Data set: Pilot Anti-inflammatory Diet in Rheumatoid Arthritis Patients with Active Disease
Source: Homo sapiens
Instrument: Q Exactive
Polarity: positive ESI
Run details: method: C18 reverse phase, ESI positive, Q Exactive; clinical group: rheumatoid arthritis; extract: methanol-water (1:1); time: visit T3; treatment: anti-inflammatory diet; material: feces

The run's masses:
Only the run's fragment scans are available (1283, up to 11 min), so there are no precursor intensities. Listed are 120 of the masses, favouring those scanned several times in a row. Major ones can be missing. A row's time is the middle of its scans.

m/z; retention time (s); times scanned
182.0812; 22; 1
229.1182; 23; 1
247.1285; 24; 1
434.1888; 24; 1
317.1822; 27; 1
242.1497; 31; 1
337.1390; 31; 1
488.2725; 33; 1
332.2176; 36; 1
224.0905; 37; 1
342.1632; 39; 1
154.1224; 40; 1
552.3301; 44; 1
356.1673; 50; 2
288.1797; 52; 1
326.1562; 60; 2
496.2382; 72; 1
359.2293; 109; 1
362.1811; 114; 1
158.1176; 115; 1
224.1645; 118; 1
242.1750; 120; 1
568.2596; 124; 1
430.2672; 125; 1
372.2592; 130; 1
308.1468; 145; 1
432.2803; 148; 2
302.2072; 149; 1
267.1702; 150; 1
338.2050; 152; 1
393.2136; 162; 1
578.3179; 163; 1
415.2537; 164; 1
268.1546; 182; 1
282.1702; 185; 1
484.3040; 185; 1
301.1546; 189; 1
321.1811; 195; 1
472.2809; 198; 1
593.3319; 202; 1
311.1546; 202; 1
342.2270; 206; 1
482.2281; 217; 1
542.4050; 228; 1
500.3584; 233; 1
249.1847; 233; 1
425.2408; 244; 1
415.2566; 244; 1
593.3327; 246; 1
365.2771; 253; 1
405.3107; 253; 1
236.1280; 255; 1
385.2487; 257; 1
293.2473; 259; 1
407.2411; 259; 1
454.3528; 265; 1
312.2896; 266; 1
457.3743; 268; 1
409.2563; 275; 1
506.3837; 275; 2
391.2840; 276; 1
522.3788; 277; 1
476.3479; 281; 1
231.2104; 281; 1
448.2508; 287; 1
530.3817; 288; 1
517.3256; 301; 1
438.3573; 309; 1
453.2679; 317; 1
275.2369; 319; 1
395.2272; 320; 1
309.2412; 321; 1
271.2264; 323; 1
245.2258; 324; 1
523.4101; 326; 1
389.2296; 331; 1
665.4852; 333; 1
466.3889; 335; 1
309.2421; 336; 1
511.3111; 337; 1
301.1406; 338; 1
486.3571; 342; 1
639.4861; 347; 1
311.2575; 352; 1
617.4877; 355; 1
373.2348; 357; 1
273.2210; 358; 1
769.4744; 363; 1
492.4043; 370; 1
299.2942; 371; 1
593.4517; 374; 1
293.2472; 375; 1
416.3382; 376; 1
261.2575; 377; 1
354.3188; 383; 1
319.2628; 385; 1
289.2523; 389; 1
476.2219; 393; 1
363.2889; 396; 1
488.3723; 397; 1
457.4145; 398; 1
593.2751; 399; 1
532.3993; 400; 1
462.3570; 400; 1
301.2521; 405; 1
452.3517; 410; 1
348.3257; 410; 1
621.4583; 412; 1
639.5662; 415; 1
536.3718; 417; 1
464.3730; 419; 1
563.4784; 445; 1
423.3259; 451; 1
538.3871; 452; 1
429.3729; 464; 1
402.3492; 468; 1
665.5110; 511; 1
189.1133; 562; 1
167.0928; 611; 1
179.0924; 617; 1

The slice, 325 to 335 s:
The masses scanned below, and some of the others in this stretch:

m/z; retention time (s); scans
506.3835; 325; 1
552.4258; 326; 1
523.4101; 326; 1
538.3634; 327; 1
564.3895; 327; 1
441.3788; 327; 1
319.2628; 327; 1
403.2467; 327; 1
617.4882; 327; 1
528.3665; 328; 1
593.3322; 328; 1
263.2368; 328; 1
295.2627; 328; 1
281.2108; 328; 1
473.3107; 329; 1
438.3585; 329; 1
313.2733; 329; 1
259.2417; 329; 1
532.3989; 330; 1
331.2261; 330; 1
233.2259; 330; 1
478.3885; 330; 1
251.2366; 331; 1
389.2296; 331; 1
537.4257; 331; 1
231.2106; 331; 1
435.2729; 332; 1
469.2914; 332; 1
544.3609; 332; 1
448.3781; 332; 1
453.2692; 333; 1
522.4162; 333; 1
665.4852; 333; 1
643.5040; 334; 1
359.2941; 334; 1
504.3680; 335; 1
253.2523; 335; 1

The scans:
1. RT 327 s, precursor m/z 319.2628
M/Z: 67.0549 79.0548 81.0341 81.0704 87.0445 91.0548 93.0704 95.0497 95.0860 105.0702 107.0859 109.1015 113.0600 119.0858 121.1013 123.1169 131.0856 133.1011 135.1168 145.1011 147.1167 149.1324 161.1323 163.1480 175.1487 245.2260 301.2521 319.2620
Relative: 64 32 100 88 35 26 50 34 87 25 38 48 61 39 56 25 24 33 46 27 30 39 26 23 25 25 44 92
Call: The ion is C21H35O2+. Estimated probability 1.00.
Peak formulas, by exact mass:
67.0549 = C5H7+
79.0548 = C6H7+
81.0341 = C5H5O+
81.0704 = C6H9+
87.0445 = C4H7O2+
91.0548 = C7H7+
93.0704 = C7H9+
95.0497 = C6H7O+
95.0860 = C7H11+
105.0702 = C8H9+
107.0859 = C8H11+
109.1015 = C8H13+
113.0600 = C6H9O2+
119.0858 = C9H11+
121.1013 = C9H13+
123.1169 = C9H15+
131.0856 = C10H11+
133.1011 = C10H13+
135.1168 = C10H15+
145.1011 = C11H13+
147.1167 = C11H15+
149.1324 = C11H17+
161.1323 = C12H17+
163.1480 = C12H19+
175.1487 = C13H19+
245.2260 = C18H29+ loss of C3H6O2
301.2521 = C21H33O+ loss of H2O
319.2620 = precursor

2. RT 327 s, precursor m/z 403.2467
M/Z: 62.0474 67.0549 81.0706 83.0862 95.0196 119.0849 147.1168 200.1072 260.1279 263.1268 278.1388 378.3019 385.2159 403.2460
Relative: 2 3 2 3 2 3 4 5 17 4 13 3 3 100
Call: Ion formula probably C22H36NaO5+. A better scan would help confirm this.

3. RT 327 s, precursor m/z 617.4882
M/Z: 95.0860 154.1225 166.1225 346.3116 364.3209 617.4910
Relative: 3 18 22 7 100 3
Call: Tentative formulas, best first: C37H65N2O5+ 0.70. If C37H65N2O5+: assigned ions: 364.3209 C23H42NO2+, 346.3116 C23H40NO+, 166.1225 C10H16NO+, 154.1225 C9H16NO+.

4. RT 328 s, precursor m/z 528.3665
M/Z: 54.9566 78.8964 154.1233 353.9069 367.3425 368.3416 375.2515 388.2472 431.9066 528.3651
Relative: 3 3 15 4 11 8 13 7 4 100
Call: Ion formula probably C30H51NNaO5+. Another ion of the same compound would help confirm this. Estimated probability 0.84.
Peak formulas, by exact mass:
154.1233 = C9H16NO+
375.2515 = C21H36NaO4+
388.2472 = C21H35NNaO4+
528.3651 = precursor

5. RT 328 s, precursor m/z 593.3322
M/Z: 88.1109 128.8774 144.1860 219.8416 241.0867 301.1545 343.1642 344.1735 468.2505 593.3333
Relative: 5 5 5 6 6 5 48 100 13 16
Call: Likely formula C33H44N4O6 ([M+H]+, ion C33H45N4O6+). Estimated probability 0.71. Likely class: Tetrapyrroles and derivatives.
Peak formulas, by exact mass:
241.0867 = C15H13O3+
301.1545 = C17H21N2O3+
344.1735 = C19H24N2O4+•
468.2505 = C26H34N3O5+
593.3333 = precursor
Possible structures for C33H44N4O6 [M+H]+ (probability):
CCC1=C(C)C(Cc2[nH]c(C=C3N=C(CC4NC(=O)C(C)C4CC)C(C)=C3CCC(=O)O)c(CCC(=O)O)c2C)NC1=O (in silico) (0.16)
none of these (0.84)

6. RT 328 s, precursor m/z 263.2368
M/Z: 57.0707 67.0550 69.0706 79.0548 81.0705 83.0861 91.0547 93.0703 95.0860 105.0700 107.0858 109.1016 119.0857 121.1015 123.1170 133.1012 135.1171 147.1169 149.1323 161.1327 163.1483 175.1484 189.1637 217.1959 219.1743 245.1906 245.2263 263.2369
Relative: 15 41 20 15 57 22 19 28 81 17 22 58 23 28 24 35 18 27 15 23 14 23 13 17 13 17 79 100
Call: The ion is C18H31O+. Estimated probability 1.00. Likely class: Fatty Acyls.
Peak formulas, by exact mass:
57.0707 = C4H9+
67.0550 = C5H7+
69.0706 = C5H9+
79.0548 = C6H7+
81.0705 = C6H9+
83.0861 = C6H11+
91.0547 = C7H7+
93.0703 = C7H9+
95.0860 = C7H11+
105.0700 = C8H9+
107.0858 = C8H11+
109.1016 = C8H13+
119.0857 = C9H11+
121.1015 = C9H13+
123.1170 = C9H15+
133.1012 = C10H13+
135.1171 = C10H15+
147.1169 = C11H15+
149.1323 = C11H17+
161.1327 = C12H17+
163.1483 = C12H19+
175.1484 = C13H19+ loss of C5H12O
189.1637 = C14H21+ loss of C4H10O
217.1959 = C16H25+ loss of C2H6O
219.1743 = C15H23O+ loss of C3H8
245.2263 = C18H29+ loss of H2O
263.2369 = precursor

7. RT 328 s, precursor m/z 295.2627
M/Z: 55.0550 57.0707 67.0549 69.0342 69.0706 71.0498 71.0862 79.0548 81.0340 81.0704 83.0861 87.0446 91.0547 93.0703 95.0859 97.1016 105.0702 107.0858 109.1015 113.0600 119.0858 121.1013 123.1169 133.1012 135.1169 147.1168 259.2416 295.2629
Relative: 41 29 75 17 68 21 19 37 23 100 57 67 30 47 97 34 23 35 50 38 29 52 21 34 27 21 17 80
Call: A weak lead: FA 18:1;O methyl ester, C19H36O3, [M+H-H2O]+. Estimated probability 0.63.
Peak formulas, by exact mass:
55.0550 = C4H7+
57.0707 = C4H9+
67.0549 = C5H7+
69.0342 = C4H5O+
69.0706 = C5H9+
71.0498 = C4H7O+
71.0862 = C5H11+
79.0548 = C6H7+
81.0340 = C5H5O+
81.0704 = C6H9+
83.0861 = C6H11+
87.0446 = C4H7O2+
91.0547 = C7H7+
93.0703 = C7H9+
95.0859 = C7H11+
97.1016 = C7H13+
105.0702 = C8H9+
107.0858 = C8H11+
109.1015 = C8H13+
113.0600 = C6H9O2+
119.0858 = C9H11+
121.1013 = C9H13+
123.1169 = C9H15+
133.1012 = C10H13+
135.1169 = C10H15+
147.1168 = C11H15+
259.2416 = C19H31+ loss of 2 H2O
295.2629 = precursor

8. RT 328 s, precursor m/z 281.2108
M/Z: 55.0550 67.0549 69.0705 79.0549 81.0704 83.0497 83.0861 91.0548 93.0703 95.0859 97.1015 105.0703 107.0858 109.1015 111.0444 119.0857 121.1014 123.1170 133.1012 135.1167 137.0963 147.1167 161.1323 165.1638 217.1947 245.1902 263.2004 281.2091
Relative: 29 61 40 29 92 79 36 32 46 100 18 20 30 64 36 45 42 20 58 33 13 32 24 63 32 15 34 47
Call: The ion is C17H29O3+. Estimated probability 1.00.
Peak formulas, by exact mass:
55.0550 = C4H7+
67.0549 = C5H7+
69.0705 = C5H9+
79.0549 = C6H7+
81.0704 = C6H9+
83.0497 = C5H7O+
83.0861 = C6H11+
91.0548 = C7H7+
93.0703 = C7H9+
95.0859 = C7H11+
97.1015 = C7H13+
105.0703 = C8H9+
107.0858 = C8H11+
109.1015 = C8H13+
111.0444 = C6H7O2+
119.0857 = C9H11+
121.1014 = C9H13+
123.1170 = C9H15+
133.1012 = C10H13+
135.1167 = C10H15+
137.0963 = C9H13O+
147.1167 = C11H15+
161.1323 = C12H17+
165.1638 = C12H21+
217.1947 = C16H25+ loss of CH2O2 + H2O
245.1902 = C17H25O+ loss of 2 H2O
263.2004 = C17H27O2+ loss of H2O
281.2091 = precursor

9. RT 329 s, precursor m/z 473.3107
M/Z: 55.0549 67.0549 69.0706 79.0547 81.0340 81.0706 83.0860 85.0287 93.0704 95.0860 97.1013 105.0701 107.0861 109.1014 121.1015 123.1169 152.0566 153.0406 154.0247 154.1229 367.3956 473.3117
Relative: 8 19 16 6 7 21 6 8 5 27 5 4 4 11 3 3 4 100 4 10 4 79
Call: Low-mass fragments fit 154.1229 C9H16NO+, 109.1014 C8H13+, 95.0860 C7H11+, 85.0287 C4H5O2+, 83.0860 C6H11+, 81.0706 C6H9+, 81.0340 C5H5O+, 79.0547 C6H7+, 67.0549 C5H7+.

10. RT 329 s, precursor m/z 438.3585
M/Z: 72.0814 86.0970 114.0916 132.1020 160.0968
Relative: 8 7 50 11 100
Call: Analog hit: FA 19:1 amide of leucine | [M+H]+ | delta +27.9949 | +CO. (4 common, 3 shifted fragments) Likely C26H47NO4, observed as [M+H]+. Treat the relationship as a lead only.
Peak formulas, by exact mass:
86.0970 = C5H12N+
114.0916 = C6H12NO+
132.1020 = C6H14NO2+
160.0968 = C7H14NO3+

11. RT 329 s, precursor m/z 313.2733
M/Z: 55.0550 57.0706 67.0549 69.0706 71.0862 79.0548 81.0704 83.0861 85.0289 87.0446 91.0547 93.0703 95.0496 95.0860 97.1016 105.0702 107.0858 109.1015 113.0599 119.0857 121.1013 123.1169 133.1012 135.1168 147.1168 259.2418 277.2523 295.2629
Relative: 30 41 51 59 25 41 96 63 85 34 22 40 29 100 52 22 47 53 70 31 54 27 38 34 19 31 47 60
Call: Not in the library, but it fragments like FA 18:2;O offset by +16.0313 = +CH4. (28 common, 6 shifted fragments) Ion C19H37O3+, neutral C19H36O3. The link is tentative.
Peak formulas, by exact mass:
55.0550 = C4H7+
57.0706 = C4H9+
67.0549 = C5H7+
69.0706 = C5H9+
71.0862 = C5H11+
79.0548 = C6H7+
81.0704 = C6H9+
83.0861 = C6H11+
91.0547 = C7H7+
93.0703 = C7H9+
95.0860 = C7H11+
97.1016 = C7H13+
105.0702 = C8H9+
107.0858 = C8H11+
109.1015 = C8H13+
119.0857 = C9H11+
121.1013 = C9H13+
123.1169 = C9H15+
133.1012 = C10H13+
135.1168 = C10H15+
147.1168 = C11H15+
259.2418 = C19H31+ loss of 3 H2O
277.2523 = C19H33O+ loss of 2 H2O
295.2629 = C19H35O2+ loss of H2O

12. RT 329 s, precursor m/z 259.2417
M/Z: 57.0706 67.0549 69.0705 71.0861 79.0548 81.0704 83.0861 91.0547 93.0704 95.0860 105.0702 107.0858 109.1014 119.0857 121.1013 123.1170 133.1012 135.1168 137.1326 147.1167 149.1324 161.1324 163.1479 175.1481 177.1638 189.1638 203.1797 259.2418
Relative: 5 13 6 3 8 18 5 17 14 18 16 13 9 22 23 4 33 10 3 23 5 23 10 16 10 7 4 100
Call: The ion is C19H31+. Estimated probability 0.95.
Peak formulas, by exact mass:
57.0706 = C4H9+
67.0549 = C5H7+
69.0705 = C5H9+
71.0861 = C5H11+
79.0548 = C6H7+
81.0704 = C6H9+
83.0861 = C6H11+
91.0547 = C7H7+
93.0704 = C7H9+
95.0860 = C7H11+
105.0702 = C8H9+
107.0858 = C8H11+
109.1014 = C8H13+
119.0857 = C9H11+
121.1013 = C9H13+
123.1170 = C9H15+
133.1012 = C10H13+
135.1168 = C10H15+
137.1326 = C10H17+
147.1167 = C11H15+
149.1324 = C11H17+
161.1324 = C12H17+ loss of C7H14
163.1479 = C12H19+ loss of C7H12
175.1481 = C13H19+ loss of C6H12
177.1638 = C13H21+ loss of C6H10
189.1638 = C14H21+ loss of C5H10
203.1797 = C15H23+ loss of C4H8
259.2418 = precursor

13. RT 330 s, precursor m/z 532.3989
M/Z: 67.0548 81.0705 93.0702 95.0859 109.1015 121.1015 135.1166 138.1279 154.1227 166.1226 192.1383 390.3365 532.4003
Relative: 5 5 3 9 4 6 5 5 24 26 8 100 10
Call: The ion is C32H54NO5+. Estimated probability 0.95.
Peak formulas, by exact mass:
67.0548 = C5H7+
81.0705 = C6H9+
95.0859 = C7H11+
121.1015 = C9H13+
135.1166 = C10H15+
138.1279 = C9H16N+
154.1227 = C9H16NO+
166.1226 = C10H16NO+
192.1383 = C12H18NO+
390.3365 = C25H44NO2+
532.4003 = precursor

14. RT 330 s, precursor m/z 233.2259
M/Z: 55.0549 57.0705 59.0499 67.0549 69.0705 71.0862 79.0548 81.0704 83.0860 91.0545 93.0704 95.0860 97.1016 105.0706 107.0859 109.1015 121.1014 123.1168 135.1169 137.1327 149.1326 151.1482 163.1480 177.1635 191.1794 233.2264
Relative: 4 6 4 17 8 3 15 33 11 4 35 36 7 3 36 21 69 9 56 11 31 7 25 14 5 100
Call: The ion is C17H29+. Estimated probability 1.00.
Peak formulas, by exact mass:
55.0549 = C4H7+
57.0705 = C4H9+
67.0549 = C5H7+
69.0705 = C5H9+
71.0862 = C5H11+
79.0548 = C6H7+
81.0704 = C6H9+
83.0860 = C6H11+
91.0545 = C7H7+
93.0704 = C7H9+
95.0860 = C7H11+
97.1016 = C7H13+
107.0859 = C8H11+
109.1015 = C8H13+
121.1014 = C9H13+
123.1168 = C9H15+
135.1169 = C10H15+ loss of C7H14
137.1327 = C10H17+ loss of C7H12
149.1326 = C11H17+ loss of C6H12
151.1482 = C11H19+ loss of C6H10
163.1480 = C12H19+ loss of C5H10
177.1635 = C13H21+ loss of C4H8
191.1794 = C14H23+ loss of C3H6
233.2264 = precursor

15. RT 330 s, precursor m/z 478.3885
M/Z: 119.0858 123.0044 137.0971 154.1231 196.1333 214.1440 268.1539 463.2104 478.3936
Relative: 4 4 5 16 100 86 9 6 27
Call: Ion formula probably C29H52NO4+. Estimated probability 0.81.
Peak formulas, by exact mass:
137.0971 = C9H13O+
154.1231 = C9H16NO+
196.1333 = C11H18NO2+
214.1440 = C11H20NO3+
268.1539 = C14H22NO4+
478.3936 = precursor

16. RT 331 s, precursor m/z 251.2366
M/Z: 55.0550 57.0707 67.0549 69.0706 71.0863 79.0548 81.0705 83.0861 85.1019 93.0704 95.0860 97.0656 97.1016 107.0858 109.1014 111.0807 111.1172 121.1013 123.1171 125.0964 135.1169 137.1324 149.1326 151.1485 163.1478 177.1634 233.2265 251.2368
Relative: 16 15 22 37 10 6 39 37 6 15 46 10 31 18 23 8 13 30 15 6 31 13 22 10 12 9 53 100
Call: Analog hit: FA 18:1 | [M+H-H2O]+ | delta -14.0157 | -CH2. (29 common, 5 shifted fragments) That gives C17H31O+.
Peak formulas, by exact mass:
55.0550 = C4H7+
57.0707 = C4H9+
67.0549 = C5H7+
69.0706 = C5H9+
71.0863 = C5H11+
79.0548 = C6H7+
81.0705 = C6H9+
83.0861 = C6H11+
85.1019 = C6H13+
93.0704 = C7H9+
95.0860 = C7H11+
97.0656 = C6H9O+
97.1016 = C7H13+
107.0858 = C8H11+
109.1014 = C8H13+
111.0807 = C7H11O+
111.1172 = C8H15+
121.1013 = C9H13+
123.1171 = C9H15+
125.0964 = C8H13O+
135.1169 = C10H15+
137.1324 = C10H17+
149.1326 = C11H17+
151.1485 = C11H19+
163.1478 = C12H19+ loss of C5H12O
177.1634 = C13H21+ loss of C4H10O
233.2265 = C17H29+ loss of H2O
251.2368 = precursor

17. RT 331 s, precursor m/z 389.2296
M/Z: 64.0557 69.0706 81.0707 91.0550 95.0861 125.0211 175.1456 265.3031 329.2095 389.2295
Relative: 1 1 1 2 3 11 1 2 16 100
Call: Likely formula C21H34O5 ([M+Na]+, ion C21H34NaO5+). Estimated probability 0.98.
Peak formulas, by exact mass:
69.0706 = C5H9+
81.0707 = C6H9+
91.0550 = C7H7+
95.0861 = C7H11+
125.0211 = C4H6NaO3+
329.2095 = C19H30NaO3+ loss of C2H4O2
389.2295 = precursor

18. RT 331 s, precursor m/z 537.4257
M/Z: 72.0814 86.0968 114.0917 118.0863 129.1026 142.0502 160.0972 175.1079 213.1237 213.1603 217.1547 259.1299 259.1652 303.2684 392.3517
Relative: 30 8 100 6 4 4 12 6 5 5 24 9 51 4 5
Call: Tentative formulas, best first: C31H57N2O5+ 0.86. If C31H57N2O5+: fragment formulas: 392.3517 C25H46NO2+, 259.1652 C12H23N2O4+, 259.1299 C11H19N2O5+, 217.1547 C10H21N2O3+, 213.1603 C11H21N2O2+, 213.1237 C10H17N2O3+, 175.1079 C7H15N2O3+, 160.0972 C7H14NO3+, 142.0502 C6H8NO3+, 118.0863 C5H12NO2+, 114.0917 C6H12NO+, 86.0968 C5H12N+, 72.0814 C4H10N+.

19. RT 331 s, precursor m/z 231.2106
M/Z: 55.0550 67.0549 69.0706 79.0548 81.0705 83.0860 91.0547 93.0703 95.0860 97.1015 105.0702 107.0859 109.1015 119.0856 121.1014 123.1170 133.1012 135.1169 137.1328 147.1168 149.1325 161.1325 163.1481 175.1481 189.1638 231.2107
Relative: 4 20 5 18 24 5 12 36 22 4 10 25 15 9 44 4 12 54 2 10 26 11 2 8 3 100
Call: The ion is C17H27+. Estimated probability 1.00.
Peak formulas, by exact mass:
55.0550 = C4H7+
67.0549 = C5H7+
69.0706 = C5H9+
79.0548 = C6H7+
81.0705 = C6H9+
83.0860 = C6H11+
91.0547 = C7H7+
93.0703 = C7H9+
95.0860 = C7H11+
97.1015 = C7H13+
105.0702 = C8H9+
107.0859 = C8H11+
109.1015 = C8H13+
119.0856 = C9H11+
121.1014 = C9H13+
123.1170 = C9H15+
133.1012 = C10H13+ loss of C7H14
135.1169 = C10H15+ loss of C7H12
147.1168 = C11H15+ loss of C6H12
149.1325 = C11H17+ loss of C6H10
161.1325 = C12H17+ loss of C5H10
163.1481 = C12H19+ loss of C5H8
175.1481 = C13H19+ loss of C4H8
189.1638 = C14H21+ loss of C3H6
231.2107 = precursor

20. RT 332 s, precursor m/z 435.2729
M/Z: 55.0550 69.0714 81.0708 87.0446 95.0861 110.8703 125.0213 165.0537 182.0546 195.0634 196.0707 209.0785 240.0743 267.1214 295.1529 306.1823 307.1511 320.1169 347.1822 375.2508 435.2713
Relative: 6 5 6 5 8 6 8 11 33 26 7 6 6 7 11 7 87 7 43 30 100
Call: Likely formula C23H40O6 ([M+Na]+, ion C23H40NaO6+). Estimated probability 0.90.
Peak formulas, by exact mass:
55.0550 = C4H7+
81.0708 = C6H9+
87.0446 = C4H7O2+
95.0861 = C7H11+
125.0213 = C4H6NaO3+
195.0634 = C8H12NaO4+
209.0785 = C9H14NaO4+
267.1214 = C12H20NaO5+
295.1529 = C14H24NaO5+
307.1511 = C15H24NaO5+
347.1822 = C18H28NaO5+ loss of C5H12O
375.2508 = C21H36NaO4+ loss of C2H4O2
435.2713 = precursor

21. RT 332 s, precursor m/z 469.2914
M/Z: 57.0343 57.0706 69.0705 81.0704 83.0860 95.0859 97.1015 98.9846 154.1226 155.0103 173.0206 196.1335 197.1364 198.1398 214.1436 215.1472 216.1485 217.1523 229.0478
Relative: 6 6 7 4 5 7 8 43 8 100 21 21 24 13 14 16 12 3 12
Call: A weak lead: LPG O-16:1, C22H45O8P, [M+H]+. Estimated probability 0.64.
Peak formulas, by exact mass:
57.0343 = C3H5O+
57.0706 = C4H9+
69.0705 = C5H9+
81.0704 = C6H9+
83.0860 = C6H11+
95.0859 = C7H11+
97.1015 = C7H13+
98.9846 = H4O4P+
155.0103 = C3H8O5P+
173.0206 = C3H10O6P+
198.1398 = C15H18+•
229.0478 = C6H14O7P+

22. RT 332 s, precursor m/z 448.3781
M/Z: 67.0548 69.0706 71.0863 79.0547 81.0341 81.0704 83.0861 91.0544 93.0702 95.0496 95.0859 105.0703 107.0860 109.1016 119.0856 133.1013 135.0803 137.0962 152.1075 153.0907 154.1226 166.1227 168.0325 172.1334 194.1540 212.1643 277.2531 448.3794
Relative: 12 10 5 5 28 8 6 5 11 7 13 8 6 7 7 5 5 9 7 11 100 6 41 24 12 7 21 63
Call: The ion is C28H50NO3+. Estimated probability 0.99. Likely class: Carboxylic acids and derivatives.
Peak formulas, by exact mass:
67.0548 = C5H7+
69.0706 = C5H9+
71.0863 = C5H11+
79.0547 = C6H7+
81.0341 = C5H5O+
81.0704 = C6H9+
83.0861 = C6H11+
91.0544 = C7H7+
93.0702 = C7H9+
95.0496 = C6H7O+
95.0859 = C7H11+
105.0703 = C8H9+
107.0860 = C8H11+
109.1016 = C8H13+
119.0856 = C9H11+
133.1013 = C10H13+
135.0803 = C9H11O+
137.0962 = C9H13O+
152.1075 = C9H14NO+
153.0907 = C9H13O2+
154.1226 = C9H16NO+
166.1227 = C10H16NO+
172.1334 = C9H18NO2+
194.1540 = C12H20NO+
212.1643 = C12H22NO2+
277.2531 = C19H33O+
448.3794 = precursor

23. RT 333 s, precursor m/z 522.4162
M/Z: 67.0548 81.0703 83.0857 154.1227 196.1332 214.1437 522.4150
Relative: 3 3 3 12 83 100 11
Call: Tentative formulas, best first: C31H56NO5+ 0.51. If C31H56NO5+: assigned ions: 214.1437 C11H20NO3+, 196.1332 C11H18NO2+, 154.1227 C9H16NO+.

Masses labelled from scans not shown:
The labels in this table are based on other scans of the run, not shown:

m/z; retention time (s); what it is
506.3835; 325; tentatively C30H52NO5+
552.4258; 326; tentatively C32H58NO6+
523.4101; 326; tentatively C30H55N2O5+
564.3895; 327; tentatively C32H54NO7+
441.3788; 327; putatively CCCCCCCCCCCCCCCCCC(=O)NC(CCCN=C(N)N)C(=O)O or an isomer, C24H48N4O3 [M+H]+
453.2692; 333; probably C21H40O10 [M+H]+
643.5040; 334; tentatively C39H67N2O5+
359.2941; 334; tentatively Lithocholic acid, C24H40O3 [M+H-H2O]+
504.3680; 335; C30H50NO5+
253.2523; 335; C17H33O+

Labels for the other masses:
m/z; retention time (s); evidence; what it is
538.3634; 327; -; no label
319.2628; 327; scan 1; C21H35O2+
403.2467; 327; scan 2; tentatively C22H36NaO5+
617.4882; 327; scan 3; no label
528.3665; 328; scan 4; tentatively C30H51NNaO5+
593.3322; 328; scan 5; probably C33H44N4O6 [M+H]+
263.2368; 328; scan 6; C18H31O+
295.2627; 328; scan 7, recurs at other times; tentatively FA 18:1;O methyl ester, C19H36O3 [M+H-H2O]+ (perhaps background, or a peak's tail)
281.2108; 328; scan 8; C17H29O3+
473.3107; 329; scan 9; no label
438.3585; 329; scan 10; probably C26H47NO4 [M+H]+
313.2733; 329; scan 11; C19H37O3+
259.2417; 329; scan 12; C19H31+
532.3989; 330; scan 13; C32H54NO5+
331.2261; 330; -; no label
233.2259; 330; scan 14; C17H29+
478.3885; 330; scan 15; tentatively C29H52NO4+
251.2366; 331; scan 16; C17H31O+
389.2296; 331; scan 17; probably C21H34O5 [M+Na]+
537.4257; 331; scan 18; no label
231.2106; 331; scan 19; C17H27+
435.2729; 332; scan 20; probably C23H40O6 [M+Na]+
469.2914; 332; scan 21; tentatively LPG O-16:1, C22H45O8P [M+H]+
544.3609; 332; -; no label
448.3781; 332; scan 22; C28H50NO3+
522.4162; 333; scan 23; no label
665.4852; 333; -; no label